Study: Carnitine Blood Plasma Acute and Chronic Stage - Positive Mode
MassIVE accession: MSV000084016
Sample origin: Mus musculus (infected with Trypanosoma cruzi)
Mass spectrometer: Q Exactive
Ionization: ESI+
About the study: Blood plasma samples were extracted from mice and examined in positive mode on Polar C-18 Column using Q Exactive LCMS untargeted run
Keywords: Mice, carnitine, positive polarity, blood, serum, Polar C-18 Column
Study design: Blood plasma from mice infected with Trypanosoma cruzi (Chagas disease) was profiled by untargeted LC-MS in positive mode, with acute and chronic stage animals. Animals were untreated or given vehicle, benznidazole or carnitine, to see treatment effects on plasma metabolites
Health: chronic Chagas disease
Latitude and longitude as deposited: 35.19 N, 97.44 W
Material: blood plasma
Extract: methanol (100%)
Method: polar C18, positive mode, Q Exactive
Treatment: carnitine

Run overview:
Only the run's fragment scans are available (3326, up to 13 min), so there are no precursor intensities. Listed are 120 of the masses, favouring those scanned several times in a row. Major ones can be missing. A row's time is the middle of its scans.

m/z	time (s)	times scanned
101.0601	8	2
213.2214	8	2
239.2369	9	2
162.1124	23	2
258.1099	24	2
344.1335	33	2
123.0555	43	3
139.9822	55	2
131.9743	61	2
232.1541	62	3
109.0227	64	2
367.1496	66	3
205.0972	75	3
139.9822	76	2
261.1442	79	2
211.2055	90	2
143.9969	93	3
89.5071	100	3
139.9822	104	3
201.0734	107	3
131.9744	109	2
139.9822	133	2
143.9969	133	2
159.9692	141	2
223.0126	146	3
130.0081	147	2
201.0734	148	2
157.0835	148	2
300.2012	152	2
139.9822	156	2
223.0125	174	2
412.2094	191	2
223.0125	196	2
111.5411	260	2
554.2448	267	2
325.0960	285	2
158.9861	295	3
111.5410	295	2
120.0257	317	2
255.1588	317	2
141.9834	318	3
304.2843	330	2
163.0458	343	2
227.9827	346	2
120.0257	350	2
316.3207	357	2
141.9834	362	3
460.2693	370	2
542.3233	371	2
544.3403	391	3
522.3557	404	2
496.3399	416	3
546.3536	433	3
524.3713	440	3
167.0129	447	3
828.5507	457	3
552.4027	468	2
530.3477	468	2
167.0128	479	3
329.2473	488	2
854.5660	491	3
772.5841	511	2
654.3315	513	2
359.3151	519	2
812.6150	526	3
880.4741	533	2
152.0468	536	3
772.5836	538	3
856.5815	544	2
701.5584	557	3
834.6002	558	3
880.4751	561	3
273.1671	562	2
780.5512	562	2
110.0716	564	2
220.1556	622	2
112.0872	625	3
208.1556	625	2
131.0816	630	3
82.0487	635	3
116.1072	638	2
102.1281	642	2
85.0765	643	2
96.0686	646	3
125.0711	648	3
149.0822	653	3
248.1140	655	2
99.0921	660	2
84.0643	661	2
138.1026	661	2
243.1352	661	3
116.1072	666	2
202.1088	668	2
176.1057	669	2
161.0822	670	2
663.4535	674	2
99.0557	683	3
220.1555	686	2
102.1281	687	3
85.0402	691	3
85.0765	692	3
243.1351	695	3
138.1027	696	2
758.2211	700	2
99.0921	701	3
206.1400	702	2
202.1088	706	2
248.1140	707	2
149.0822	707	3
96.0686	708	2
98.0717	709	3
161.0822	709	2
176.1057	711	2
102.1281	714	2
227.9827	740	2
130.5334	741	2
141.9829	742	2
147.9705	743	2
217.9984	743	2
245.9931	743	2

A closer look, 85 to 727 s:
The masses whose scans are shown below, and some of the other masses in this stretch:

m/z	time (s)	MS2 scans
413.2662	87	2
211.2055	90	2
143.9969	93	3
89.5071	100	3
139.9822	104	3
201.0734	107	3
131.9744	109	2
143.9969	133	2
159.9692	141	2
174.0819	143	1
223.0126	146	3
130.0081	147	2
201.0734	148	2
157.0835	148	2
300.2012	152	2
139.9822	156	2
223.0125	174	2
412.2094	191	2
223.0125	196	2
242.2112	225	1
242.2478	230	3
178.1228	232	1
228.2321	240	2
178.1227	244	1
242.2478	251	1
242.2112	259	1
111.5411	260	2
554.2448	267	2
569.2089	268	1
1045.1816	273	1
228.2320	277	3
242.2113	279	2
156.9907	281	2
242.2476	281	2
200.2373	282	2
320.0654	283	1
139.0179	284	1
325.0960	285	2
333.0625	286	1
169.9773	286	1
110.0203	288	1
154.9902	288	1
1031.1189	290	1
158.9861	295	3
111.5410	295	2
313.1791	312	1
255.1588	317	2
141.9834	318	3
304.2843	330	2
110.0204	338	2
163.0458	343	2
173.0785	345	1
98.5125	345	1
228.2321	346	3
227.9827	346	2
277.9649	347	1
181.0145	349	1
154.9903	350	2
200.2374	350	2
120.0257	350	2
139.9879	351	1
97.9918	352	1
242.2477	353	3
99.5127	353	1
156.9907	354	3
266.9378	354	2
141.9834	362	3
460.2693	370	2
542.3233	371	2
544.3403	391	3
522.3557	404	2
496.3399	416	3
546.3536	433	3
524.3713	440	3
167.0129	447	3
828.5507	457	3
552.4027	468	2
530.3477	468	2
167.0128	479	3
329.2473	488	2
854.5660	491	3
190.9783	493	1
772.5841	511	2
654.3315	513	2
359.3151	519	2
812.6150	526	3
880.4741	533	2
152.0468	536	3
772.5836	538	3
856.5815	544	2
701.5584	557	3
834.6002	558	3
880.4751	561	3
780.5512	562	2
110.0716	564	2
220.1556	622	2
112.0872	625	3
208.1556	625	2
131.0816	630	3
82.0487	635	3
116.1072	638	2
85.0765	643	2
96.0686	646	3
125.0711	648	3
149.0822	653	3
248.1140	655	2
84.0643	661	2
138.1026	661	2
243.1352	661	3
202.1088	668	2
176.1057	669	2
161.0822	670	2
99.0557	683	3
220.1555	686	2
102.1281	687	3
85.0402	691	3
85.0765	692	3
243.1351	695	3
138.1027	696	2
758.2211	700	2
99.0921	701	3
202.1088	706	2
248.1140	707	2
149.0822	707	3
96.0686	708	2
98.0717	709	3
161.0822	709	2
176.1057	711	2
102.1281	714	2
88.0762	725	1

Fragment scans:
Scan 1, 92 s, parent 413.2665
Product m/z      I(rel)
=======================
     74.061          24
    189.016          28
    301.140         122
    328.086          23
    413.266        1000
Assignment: The ion is C24H38NaO4+.

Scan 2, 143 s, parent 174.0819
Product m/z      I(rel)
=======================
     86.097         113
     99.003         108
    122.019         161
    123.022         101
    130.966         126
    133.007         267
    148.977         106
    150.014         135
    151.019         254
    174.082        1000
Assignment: Unknown.

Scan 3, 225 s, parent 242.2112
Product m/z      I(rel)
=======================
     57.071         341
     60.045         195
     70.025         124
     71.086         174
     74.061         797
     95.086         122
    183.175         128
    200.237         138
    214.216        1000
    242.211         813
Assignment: The ion is C14H28NO2+.
Annotated peaks:
  242.211 C14H28NO2+ precursor
  214.216 C13H28NO+ (CO lost)
  183.175 C12H23O+ (C2H5NO lost)
  95.086 C7H11+ (C7H17NO2 lost)
  74.061 C3H8NO+ (C11H20O lost)
  71.086 C5H11+ (C9H17NO2 lost)
  60.045 C2H6NO+ (C12H22O lost)
  57.071 C4H9+ (C10H19NO2 lost)

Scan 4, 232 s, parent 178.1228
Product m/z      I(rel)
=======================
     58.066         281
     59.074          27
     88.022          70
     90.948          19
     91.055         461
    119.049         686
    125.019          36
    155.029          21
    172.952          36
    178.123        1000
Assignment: The ion is C11H16NO+.
Structure candidates for C11H16NO [M]+, most likely first:
  (3-formylphenyl)methyl-trimethylazanium, C[N+](C)(C)Cc1cccc(C=O)c1 (0.34)
  (2-formylphenyl)methyl-trimethylazanium, C[N+](C)(C)Cc1ccccc1C=O (0.27)
  trimethyl(phenacyl)azanium, C[N+](C)(C)CC(=O)c1ccccc1 (0.16)
  (4-formylphenyl)methyl-trimethylazanium, C[N+](C)(C)Cc1ccc(C=O)cc1 (0.04)
  something else (0.19)
Annotated peaks:
  178.123 C11H16NO+ precursor
  119.049 C8H7O+ (C3H9N lost)
  91.055 C7H7+ (C4H9NO lost)
  58.066 C3H8N+ (C8H8O lost)

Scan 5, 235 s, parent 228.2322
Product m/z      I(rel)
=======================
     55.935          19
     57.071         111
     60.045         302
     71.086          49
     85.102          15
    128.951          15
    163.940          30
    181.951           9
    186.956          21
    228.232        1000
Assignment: Likely formula C14H29NO ([M+H]+, ion C14H30NO+).
Structure candidates for C14H29NO [M+H]+, most likely first:
  N-dodecylacetamide, CCCCCCCCCCCCNC(C)=O (0.48)
  something else (0.52)
Annotated peaks:
  228.232 C14H30NO+ precursor
  85.102 C6H13+ (C8H17NO lost)
  71.086 C5H11+ (C9H19NO lost)
  60.045 C2H6NO+ (C12H24 lost)
  57.071 C4H9+ (C10H21NO lost)

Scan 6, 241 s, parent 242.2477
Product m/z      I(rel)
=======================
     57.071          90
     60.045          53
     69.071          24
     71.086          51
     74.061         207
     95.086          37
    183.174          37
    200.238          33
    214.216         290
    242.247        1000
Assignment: Likely formula C15H31NO ([M+H]+, ion C15H32NO+).
Annotated peaks:
  242.247 C15H32NO+ precursor
  214.216 C13H28NO+ (C2H4 lost)
  200.238 C13H30N+ (C2H2O lost)
  183.174 C12H23O+ (C3H9N lost)
  95.086 C7H11+
  74.061 C3H8NO+ (C12H24 lost)
  71.086 C5H11+ (C10H21NO lost)
  69.071 C5H9+ (C10H23NO lost)
  60.045 C2H6NO+ (C13H26 lost)
  57.071 C4H9+ (C11H23NO lost)

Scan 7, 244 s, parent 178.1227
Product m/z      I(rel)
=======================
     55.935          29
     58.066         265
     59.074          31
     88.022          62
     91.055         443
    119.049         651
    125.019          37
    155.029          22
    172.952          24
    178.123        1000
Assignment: The ion is C11H16NO+.
Structure candidates for C11H16NO [M]+, most likely first:
  (3-formylphenyl)methyl-trimethylazanium, C[N+](C)(C)Cc1cccc(C=O)c1 (0.34)
  (2-formylphenyl)methyl-trimethylazanium, C[N+](C)(C)Cc1ccccc1C=O (0.27)
  trimethyl(phenacyl)azanium, C[N+](C)(C)CC(=O)c1ccccc1 (0.16)
  (4-formylphenyl)methyl-trimethylazanium, C[N+](C)(C)Cc1ccc(C=O)cc1 (0.04)
  something else (0.19)
Annotated peaks:
  178.123 C11H16NO+ precursor
  119.049 C8H7O+ (C3H9N lost)
  91.055 C7H7+ (C4H9NO lost)
  58.066 C3H8N+ (C8H8O lost)

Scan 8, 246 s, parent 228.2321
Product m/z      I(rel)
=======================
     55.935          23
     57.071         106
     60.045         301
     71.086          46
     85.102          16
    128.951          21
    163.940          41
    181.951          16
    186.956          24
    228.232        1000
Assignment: Likely formula C14H29NO ([M+H]+, ion C14H30NO+).
Structure candidates for C14H29NO [M+H]+, most likely first:
  N-dodecylacetamide, CCCCCCCCCCCCNC(C)=O (0.48)
  something else (0.52)
Annotated peaks:
  228.232 C14H30NO+ precursor
  85.102 C6H13+ (C8H17NO lost)
  71.086 C5H11+ (C9H19NO lost)
  60.045 C2H6NO+ (C12H24 lost)
  57.071 C4H9+ (C10H21NO lost)

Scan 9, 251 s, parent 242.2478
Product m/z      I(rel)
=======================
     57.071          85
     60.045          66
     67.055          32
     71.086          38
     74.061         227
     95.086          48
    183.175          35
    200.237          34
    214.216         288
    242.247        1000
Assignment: Likely formula C15H31NO ([M+H]+, ion C15H32NO+).
Annotated peaks:
  242.247 C15H32NO+ precursor
  214.216 C13H28NO+ (C2H4 lost)
  200.237 C13H30N+ (C2H2O lost)
  183.175 C12H23O+ (C3H9N lost)
  95.086 C7H11+
  74.061 C3H8NO+ (C12H24 lost)
  71.086 C5H11+ (C10H21NO lost)
  67.055 C5H7+
  60.045 C2H6NO+ (C13H26 lost)
  57.071 C4H9+ (C11H23NO lost)

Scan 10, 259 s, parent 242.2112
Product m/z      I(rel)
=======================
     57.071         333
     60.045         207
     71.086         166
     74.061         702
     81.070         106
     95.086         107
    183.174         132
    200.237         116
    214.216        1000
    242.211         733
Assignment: The ion is C14H28NO2+.
Annotated peaks:
  242.211 C14H28NO2+ precursor
  214.216 C13H28NO+ (CO lost)
  183.174 C12H23O+ (C2H5NO lost)
  95.086 C7H11+ (C7H17NO2 lost)
  81.070 C6H9+ (C8H19NO2 lost)
  74.061 C3H8NO+ (C11H20O lost)
  71.086 C5H11+ (C9H17NO2 lost)
  60.045 C2H6NO+ (C12H22O lost)
  57.071 C4H9+ (C10H19NO2 lost)

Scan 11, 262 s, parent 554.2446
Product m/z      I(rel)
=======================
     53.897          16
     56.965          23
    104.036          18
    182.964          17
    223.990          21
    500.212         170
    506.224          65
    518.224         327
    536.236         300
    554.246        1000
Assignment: Ion C23H40NO14+; neutral C23H39NO14, RDBE 5; structure open.
Annotated peaks:
  554.246 C23H40NO14+ precursor
  536.236 C23H38NO13+ (H2O lost)
  518.224 C23H36NO12+ (2 H2O lost)
  506.224 C22H36NO12+ (CH4O2 lost)
  500.212 C23H34NO11+ (3 H2O lost)

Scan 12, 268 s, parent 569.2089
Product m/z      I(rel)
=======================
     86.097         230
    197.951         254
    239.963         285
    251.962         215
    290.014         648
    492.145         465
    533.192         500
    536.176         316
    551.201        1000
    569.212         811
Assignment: Candidate ion formulas, none certain: C27H34N2NaO10+, score 0.47. Mass differences fit H2O to 551.201. Low-mass fragments fit 86.097 C5H12N+.

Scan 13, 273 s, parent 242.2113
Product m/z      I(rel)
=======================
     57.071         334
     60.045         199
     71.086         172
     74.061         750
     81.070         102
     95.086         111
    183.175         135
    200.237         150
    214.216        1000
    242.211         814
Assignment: The ion is C14H28NO2+.
Annotated peaks:
  242.211 C14H28NO2+ precursor
  214.216 C13H28NO+ (CO lost)
  183.175 C12H23O+ (C2H5NO lost)
  95.086 C7H11+ (C7H17NO2 lost)
  81.070 C6H9+ (C8H19NO2 lost)
  74.061 C3H8NO+ (C11H20O lost)
  71.086 C5H11+ (C9H17NO2 lost)
  60.045 C2H6NO+ (C12H22O lost)
  57.071 C4H9+ (C10H19NO2 lost)

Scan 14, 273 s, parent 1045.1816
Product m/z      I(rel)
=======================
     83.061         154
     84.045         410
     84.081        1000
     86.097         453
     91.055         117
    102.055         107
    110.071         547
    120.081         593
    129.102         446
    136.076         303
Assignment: Low-mass fragments fit 120.081 C8H10N+, 110.071 C5H8N3+, 102.055 C4H8NO2+, 91.055 C7H7+, 86.097 C5H12N+, 84.081 C5H10N+, 84.045 C4H6NO+, 83.061 C4H7N2+.

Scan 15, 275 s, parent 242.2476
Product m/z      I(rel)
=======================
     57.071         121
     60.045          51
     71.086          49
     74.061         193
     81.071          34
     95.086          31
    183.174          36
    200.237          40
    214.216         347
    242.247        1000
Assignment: Likely formula C15H31NO ([M+H]+, ion C15H32NO+).
Annotated peaks:
  242.247 C15H32NO+ precursor
  214.216 C13H28NO+ (C2H4 lost)
  200.237 C13H30N+ (C2H2O lost)
  183.174 C12H23O+ (C3H9N lost)
  95.086 C7H11+
  81.071 C6H9+
  74.061 C3H8NO+ (C12H24 lost)
  71.086 C5H11+ (C10H21NO lost)
  60.045 C2H6NO+ (C13H26 lost)
  57.071 C4H9+ (C11H23NO lost)

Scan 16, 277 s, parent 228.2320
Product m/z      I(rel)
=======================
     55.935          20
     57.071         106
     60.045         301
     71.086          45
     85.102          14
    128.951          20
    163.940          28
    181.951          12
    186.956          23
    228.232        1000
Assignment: Likely formula C14H29NO ([M+H]+, ion C14H30NO+).
Structure candidates for C14H29NO [M+H]+, most likely first:
  N-dodecylacetamide, CCCCCCCCCCCCNC(C)=O (0.48)
  something else (0.52)
Annotated peaks:
  228.232 C14H30NO+ precursor
  85.102 C6H13+ (C8H17NO lost)
  71.086 C5H11+ (C9H19NO lost)
  60.045 C2H6NO+ (C12H24 lost)
  57.071 C4H9+ (C10H21NO lost)

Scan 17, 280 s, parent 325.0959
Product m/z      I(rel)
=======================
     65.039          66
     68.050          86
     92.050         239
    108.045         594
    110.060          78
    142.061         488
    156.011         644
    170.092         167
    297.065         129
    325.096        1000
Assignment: Level 3: related to the [M+H]+ ion of sulfacytine, CCn1ccc(NS(=O)(=O)c2ccc(N)cc2)nc1=O, with +CH2O (+30.0106 Da). Ion C13H17N4O4S+, neutral C13H16N4O4S. The link is tentative.
Annotated peaks:
  325.096 C13H17N4O4S+ precursor
  170.092 C7H12N3O2+ (C6H5NO2S lost)
  156.011 C6H6NO2S+ (C7H11N3O2 lost)
  142.061 C5H8N3O2+ (C8H9NO2S lost)
  110.060 C6H8NO+
  108.045 C6H6NO+
  92.050 C6H6N+
  68.050 C4H6N+
  65.039 C5H5+

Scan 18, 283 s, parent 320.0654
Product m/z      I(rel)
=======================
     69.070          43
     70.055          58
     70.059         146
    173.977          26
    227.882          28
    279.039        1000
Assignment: Tentative composition C18H11FN3S+.
Annotated peaks:
  279.039 C16H8FN2S+ (C2H3N lost)

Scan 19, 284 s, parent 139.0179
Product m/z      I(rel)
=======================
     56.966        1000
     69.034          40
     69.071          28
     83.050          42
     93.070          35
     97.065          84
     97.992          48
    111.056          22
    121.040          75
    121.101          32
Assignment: Likely calcium adduct ion: CaC4H7N2O+. A better scan would help confirm this.

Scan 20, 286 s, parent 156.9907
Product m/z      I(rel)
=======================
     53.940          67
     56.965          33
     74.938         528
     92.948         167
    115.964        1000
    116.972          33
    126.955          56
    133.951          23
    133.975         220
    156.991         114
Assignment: Likely inorganic or metal-containing ion.

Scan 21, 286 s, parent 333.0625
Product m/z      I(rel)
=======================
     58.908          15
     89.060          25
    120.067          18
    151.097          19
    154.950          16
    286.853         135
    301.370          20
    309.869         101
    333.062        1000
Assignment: Likely inorganic or metal-containing ion.

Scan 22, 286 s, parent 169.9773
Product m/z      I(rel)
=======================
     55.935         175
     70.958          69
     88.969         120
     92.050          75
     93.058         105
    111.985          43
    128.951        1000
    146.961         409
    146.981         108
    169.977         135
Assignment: Likely inorganic or metal-containing ion.

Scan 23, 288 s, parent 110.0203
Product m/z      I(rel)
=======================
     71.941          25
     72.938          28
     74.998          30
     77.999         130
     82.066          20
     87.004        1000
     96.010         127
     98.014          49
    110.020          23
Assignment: Likely inorganic or metal-containing ion. A better scan would help confirm this.

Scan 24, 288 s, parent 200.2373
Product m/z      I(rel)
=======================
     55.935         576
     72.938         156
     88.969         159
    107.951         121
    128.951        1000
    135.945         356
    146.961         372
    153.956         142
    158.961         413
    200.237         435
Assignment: Tentative composition C13H30N+. This spectrum alone may not be enough to confirm it. Some main peaks are unassigned, so the spectrum may be mixed.

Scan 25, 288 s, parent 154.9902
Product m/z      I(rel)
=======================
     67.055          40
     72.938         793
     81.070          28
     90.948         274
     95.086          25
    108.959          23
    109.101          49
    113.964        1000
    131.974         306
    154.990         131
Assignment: Likely inorganic or metal-containing ion.

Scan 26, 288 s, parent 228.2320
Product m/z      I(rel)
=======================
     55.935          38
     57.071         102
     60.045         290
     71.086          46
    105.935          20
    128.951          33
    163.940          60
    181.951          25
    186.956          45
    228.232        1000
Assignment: Likely formula C14H29NO ([M+H]+, ion C14H30NO+). A better scan would help confirm this.
Structure candidates for C14H29NO [M+H]+, most likely first:
  N-dodecylacetamide, CCCCCCCCCCCCNC(C)=O (0.43)
  something else (0.57)
Annotated peaks:
  228.232 C14H30NO+ precursor
  71.086 C5H11+ (C9H19NO lost)
  60.045 C2H6NO+ (C12H24 lost)
  57.071 C4H9+ (C10H21NO lost)

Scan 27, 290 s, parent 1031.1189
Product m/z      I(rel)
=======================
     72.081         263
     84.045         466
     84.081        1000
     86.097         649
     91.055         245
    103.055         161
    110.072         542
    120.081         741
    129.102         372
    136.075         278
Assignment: Low-mass fragments fit 120.081 C8H10N+, 110.072 C5H8N3+, 103.055 C8H7+, 91.055 C7H7+, 86.097 C5H12N+, 84.081 C5H10N+, 84.045 C4H6NO+, 72.081 C4H10N+.

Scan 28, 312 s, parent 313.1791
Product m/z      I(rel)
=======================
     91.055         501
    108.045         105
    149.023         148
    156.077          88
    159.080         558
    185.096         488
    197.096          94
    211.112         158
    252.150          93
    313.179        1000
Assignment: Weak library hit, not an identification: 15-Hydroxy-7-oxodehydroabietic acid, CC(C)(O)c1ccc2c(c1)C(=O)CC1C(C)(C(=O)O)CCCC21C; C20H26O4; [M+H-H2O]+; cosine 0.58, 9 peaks. Candidate ion formulas, none certain: C20H25O3+, score 0.82. If C20H25O3+: peaks explained: 211.112 C15H15O+, 197.096 C14H13O+, 185.096 C13H13O+, 159.080 C11H11O+, 149.023 C8H5O3+, 91.055 C7H7+.

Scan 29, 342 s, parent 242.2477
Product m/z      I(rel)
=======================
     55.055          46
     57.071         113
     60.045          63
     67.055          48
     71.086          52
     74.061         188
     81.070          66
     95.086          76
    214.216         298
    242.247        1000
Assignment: Likely formula C15H31NO ([M+H]+, ion C15H32NO+).
Annotated peaks:
  242.247 C15H32NO+ precursor
  214.216 C13H28NO+ (C2H4 lost)
  95.086 C7H11+
  81.070 C6H9+
  74.061 C3H8NO+ (C12H24 lost)
  71.086 C5H11+ (C10H21NO lost)
  67.055 C5H7+
  60.045 C2H6NO+ (C13H26 lost)
  57.071 C4H9+ (C11H23NO lost)
  55.055 C4H7+ (C11H25NO lost)

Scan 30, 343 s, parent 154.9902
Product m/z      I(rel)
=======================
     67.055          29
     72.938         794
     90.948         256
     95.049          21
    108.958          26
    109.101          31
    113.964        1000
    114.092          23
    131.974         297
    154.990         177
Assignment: Likely inorganic or metal-containing ion.

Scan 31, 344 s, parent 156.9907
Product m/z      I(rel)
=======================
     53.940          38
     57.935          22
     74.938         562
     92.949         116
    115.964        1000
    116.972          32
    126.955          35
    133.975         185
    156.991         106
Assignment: Likely inorganic or metal-containing ion.

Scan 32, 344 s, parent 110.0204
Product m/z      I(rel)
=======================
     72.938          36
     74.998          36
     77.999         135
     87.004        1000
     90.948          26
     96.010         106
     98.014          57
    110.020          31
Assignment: Likely inorganic or metal-containing ion. A better scan would help confirm this.

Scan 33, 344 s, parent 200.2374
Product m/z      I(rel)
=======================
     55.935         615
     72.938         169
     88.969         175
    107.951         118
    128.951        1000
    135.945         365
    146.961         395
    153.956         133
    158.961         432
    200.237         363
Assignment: Tentative composition C13H30N+. This spectrum alone may not be enough to confirm it. Some main peaks are unassigned, so the spectrum may be mixed.

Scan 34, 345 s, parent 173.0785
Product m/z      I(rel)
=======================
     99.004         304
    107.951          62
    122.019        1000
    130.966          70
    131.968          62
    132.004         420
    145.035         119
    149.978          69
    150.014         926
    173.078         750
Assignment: The ion is C6H14NaO4+. This ion alone may not settle the call. Some main peaks are unassigned, so the spectrum may be mixed.

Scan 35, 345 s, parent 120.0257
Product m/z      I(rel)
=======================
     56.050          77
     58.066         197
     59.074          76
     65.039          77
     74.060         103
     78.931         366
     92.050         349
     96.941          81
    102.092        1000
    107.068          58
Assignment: No confident match or formula.

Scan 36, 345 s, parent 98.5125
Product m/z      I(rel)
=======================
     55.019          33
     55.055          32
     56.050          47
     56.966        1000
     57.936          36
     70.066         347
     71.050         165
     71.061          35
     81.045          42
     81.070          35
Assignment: No confident match or formula.

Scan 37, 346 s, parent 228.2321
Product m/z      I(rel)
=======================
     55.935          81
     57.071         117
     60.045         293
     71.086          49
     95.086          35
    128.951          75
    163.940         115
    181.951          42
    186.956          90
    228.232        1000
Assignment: Likely formula C14H29NO ([M+H]+, ion C14H30NO+).
Structure candidates for C14H29NO [M+H]+, most likely first:
  N-dodecylacetamide, CCCCCCCCCCCCNC(C)=O (0.16)
  CC(=O)NCCCCCCCCCC(C)C (in silico) (0.04)
  something else (0.80)
Annotated peaks:
  228.232 C14H30NO+ precursor
  95.086 C7H11+
  71.086 C5H11+ (C9H19NO lost)
  60.045 C2H6NO+ (C12H24 lost)
  57.071 C4H9+ (C10H21NO lost)

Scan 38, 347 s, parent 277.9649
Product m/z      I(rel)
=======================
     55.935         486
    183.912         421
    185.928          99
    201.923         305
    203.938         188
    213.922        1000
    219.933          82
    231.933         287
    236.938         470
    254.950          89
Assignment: Likely inorganic or metal-containing ion.

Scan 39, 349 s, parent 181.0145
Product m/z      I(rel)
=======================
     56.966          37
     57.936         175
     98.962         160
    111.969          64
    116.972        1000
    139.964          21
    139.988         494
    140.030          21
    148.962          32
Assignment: Likely inorganic or metal-containing ion.

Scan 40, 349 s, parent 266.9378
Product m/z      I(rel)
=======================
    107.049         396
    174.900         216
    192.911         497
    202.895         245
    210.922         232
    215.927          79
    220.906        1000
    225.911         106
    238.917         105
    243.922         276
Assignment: Likely inorganic or metal-containing ion.

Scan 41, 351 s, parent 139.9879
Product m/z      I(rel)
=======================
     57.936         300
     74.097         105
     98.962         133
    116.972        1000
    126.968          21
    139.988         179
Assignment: Likely inorganic or metal-containing ion. A better scan would help confirm this.

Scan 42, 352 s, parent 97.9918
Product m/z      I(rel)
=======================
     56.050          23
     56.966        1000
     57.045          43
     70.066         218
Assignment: Likely inorganic or metal-containing ion.

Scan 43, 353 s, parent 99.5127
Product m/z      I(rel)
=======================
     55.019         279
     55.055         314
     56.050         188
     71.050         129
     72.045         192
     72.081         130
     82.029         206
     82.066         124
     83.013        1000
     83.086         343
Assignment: Unknown.

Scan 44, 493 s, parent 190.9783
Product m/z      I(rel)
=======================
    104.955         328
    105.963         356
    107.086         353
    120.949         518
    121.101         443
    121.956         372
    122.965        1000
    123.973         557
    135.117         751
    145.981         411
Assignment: Likely inorganic or metal-containing ion.

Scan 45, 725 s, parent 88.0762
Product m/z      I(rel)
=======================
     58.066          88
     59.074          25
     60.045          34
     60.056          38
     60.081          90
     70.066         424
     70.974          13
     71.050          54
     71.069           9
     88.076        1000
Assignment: Likely formula C4H9NO ([M+H]+, ion C4H10NO+).
Structure candidates for C4H9NO [M+H]+, most likely first:
  2-methylazetidin-2-ol, CC1(O)CCN1 (0.07)
  3-aminobut-3-en-2-ol, C=C(N)C(C)O (0.05)
  1-imino-2-methylpropan-2-ol, CC(C)(O)C=N (0.03)
  something else (0.85)
Annotated peaks:
  88.076 C4H10NO+ precursor
  71.050 C4H7O+ (NH3 lost)
  70.066 C4H8N+ (H2O lost)
  60.081 C3H10N+ (CO lost)
  60.045 C2H6NO+ (C2H4 lost)
  58.066 C3H8N+ (CH2O lost)

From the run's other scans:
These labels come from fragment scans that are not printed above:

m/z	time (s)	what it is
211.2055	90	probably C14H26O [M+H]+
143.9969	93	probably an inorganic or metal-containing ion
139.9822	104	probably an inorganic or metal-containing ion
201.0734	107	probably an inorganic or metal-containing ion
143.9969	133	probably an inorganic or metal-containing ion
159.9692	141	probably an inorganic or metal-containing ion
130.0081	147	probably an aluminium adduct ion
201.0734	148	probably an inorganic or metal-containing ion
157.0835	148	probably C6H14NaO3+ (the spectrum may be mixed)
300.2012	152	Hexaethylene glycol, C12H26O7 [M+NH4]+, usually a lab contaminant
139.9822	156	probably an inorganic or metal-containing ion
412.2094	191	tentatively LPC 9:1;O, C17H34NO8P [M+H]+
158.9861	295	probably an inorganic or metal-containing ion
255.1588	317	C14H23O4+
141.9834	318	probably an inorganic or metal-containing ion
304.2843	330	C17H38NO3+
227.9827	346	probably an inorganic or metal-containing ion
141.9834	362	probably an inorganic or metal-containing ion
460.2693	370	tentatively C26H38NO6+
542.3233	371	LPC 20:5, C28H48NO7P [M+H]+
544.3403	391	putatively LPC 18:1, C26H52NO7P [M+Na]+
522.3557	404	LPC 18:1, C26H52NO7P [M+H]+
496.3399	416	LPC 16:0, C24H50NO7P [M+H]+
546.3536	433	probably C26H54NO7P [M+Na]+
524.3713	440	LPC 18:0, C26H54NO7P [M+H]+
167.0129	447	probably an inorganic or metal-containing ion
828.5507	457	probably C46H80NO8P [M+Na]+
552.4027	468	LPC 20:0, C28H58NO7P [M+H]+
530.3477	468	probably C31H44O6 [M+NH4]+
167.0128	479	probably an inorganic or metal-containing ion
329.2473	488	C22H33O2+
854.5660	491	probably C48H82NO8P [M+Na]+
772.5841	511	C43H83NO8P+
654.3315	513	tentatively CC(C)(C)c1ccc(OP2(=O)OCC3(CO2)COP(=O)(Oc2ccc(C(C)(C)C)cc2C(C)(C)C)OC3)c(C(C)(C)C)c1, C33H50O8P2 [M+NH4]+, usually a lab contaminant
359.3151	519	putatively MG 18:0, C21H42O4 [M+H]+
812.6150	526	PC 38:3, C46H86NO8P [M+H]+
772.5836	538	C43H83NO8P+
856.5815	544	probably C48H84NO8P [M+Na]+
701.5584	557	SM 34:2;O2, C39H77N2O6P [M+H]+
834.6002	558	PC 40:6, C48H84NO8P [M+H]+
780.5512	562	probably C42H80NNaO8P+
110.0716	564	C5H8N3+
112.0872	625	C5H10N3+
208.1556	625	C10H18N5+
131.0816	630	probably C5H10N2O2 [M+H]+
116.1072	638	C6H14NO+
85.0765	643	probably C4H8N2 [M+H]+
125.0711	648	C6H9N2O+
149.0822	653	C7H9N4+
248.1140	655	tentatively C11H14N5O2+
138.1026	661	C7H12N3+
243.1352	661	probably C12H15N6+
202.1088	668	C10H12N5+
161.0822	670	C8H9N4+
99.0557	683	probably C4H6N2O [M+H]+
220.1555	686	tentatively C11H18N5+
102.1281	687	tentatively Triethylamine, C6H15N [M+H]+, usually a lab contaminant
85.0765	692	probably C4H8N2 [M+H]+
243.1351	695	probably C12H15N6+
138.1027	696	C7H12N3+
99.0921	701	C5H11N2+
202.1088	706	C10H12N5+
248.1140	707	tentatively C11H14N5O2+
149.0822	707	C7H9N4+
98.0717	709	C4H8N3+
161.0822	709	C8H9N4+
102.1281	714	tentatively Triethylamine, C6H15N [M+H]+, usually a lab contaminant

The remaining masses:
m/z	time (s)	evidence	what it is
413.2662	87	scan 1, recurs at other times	probably C24H38NaO4+ (perhaps background, or a peak's tail)
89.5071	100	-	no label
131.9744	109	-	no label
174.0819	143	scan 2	no label
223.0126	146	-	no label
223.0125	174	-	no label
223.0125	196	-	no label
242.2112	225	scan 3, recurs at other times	C14H28NO2+ (perhaps background, or a peak's tail)
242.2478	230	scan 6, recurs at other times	probably C15H31NO [M+H]+ (perhaps background, or a peak's tail)
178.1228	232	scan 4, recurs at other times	C11H16NO+ (perhaps background, or a peak's tail)
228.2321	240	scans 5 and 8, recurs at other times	probably C14H29NO [M+H]+ (perhaps background, or a peak's tail)
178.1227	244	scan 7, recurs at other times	C11H16NO+ (perhaps background, or a peak's tail)
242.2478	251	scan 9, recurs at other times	probably C15H31NO [M+H]+ (perhaps background, or a peak's tail)
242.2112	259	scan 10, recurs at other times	C14H28NO2+ (perhaps background, or a peak's tail)
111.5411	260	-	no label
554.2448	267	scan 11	C23H40NO14+
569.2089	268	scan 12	no label
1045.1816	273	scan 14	no label
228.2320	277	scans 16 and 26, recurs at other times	probably C14H29NO [M+H]+ (perhaps background, or a peak's tail)
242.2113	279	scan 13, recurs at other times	C14H28NO2+ (perhaps background, or a peak's tail)
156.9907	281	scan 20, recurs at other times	probably an inorganic or metal-containing ion (perhaps background, or a peak's tail)
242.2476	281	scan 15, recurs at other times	probably C15H31NO [M+H]+ (perhaps background, or a peak's tail)
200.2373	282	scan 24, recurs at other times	tentatively C13H30N+ (the spectrum may be mixed) (perhaps background, or a peak's tail)
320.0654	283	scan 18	tentatively C18H11FN3S+
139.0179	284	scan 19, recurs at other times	probably a calcium adduct ion (perhaps background, or a peak's tail)
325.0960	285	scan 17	probably C13H16N4O4S [M+H]+
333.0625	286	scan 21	probably an inorganic or metal-containing ion
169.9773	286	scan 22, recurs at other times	probably an inorganic or metal-containing ion (perhaps background, or a peak's tail)
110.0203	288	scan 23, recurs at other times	probably an inorganic or metal-containing ion (perhaps background, or a peak's tail)
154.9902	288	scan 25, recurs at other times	probably an inorganic or metal-containing ion (perhaps background, or a peak's tail)
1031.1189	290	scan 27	no label
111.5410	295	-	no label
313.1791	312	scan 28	no label
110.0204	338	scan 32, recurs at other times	probably an inorganic or metal-containing ion (perhaps background, or a peak's tail)
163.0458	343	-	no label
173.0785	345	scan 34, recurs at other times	probably C6H14NaO4+ (the spectrum may be mixed) (perhaps background, or a peak's tail)
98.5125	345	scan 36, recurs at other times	no label (perhaps background, or a peak's tail)
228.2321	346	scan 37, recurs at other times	probably C14H29NO [M+H]+ (perhaps background, or a peak's tail)
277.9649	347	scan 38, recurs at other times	probably an inorganic or metal-containing ion (perhaps background, or a peak's tail)
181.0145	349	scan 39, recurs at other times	probably an inorganic or metal-containing ion (perhaps background, or a peak's tail)
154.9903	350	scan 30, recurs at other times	probably an inorganic or metal-containing ion (perhaps background, or a peak's tail)
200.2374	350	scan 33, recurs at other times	tentatively C13H30N+ (the spectrum may be mixed) (perhaps background, or a peak's tail)
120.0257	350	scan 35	no label
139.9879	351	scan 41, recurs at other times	probably an inorganic or metal-containing ion (perhaps background, or a peak's tail)
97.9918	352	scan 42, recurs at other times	probably an inorganic or metal-containing ion (perhaps background, or a peak's tail)
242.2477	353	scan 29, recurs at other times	probably C15H31NO [M+H]+ (perhaps background, or a peak's tail)
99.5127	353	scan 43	no label
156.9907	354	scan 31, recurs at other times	probably an inorganic or metal-containing ion (perhaps background, or a peak's tail)
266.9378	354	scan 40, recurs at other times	probably an inorganic or metal-containing ion (perhaps background, or a peak's tail)
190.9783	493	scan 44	probably an inorganic or metal-containing ion
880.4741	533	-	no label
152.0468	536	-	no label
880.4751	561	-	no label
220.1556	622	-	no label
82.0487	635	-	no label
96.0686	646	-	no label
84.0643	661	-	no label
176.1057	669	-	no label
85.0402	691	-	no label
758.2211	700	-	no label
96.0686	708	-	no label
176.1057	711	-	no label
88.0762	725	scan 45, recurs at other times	probably C4H9NO [M+H]+ (perhaps background, or a peak's tail)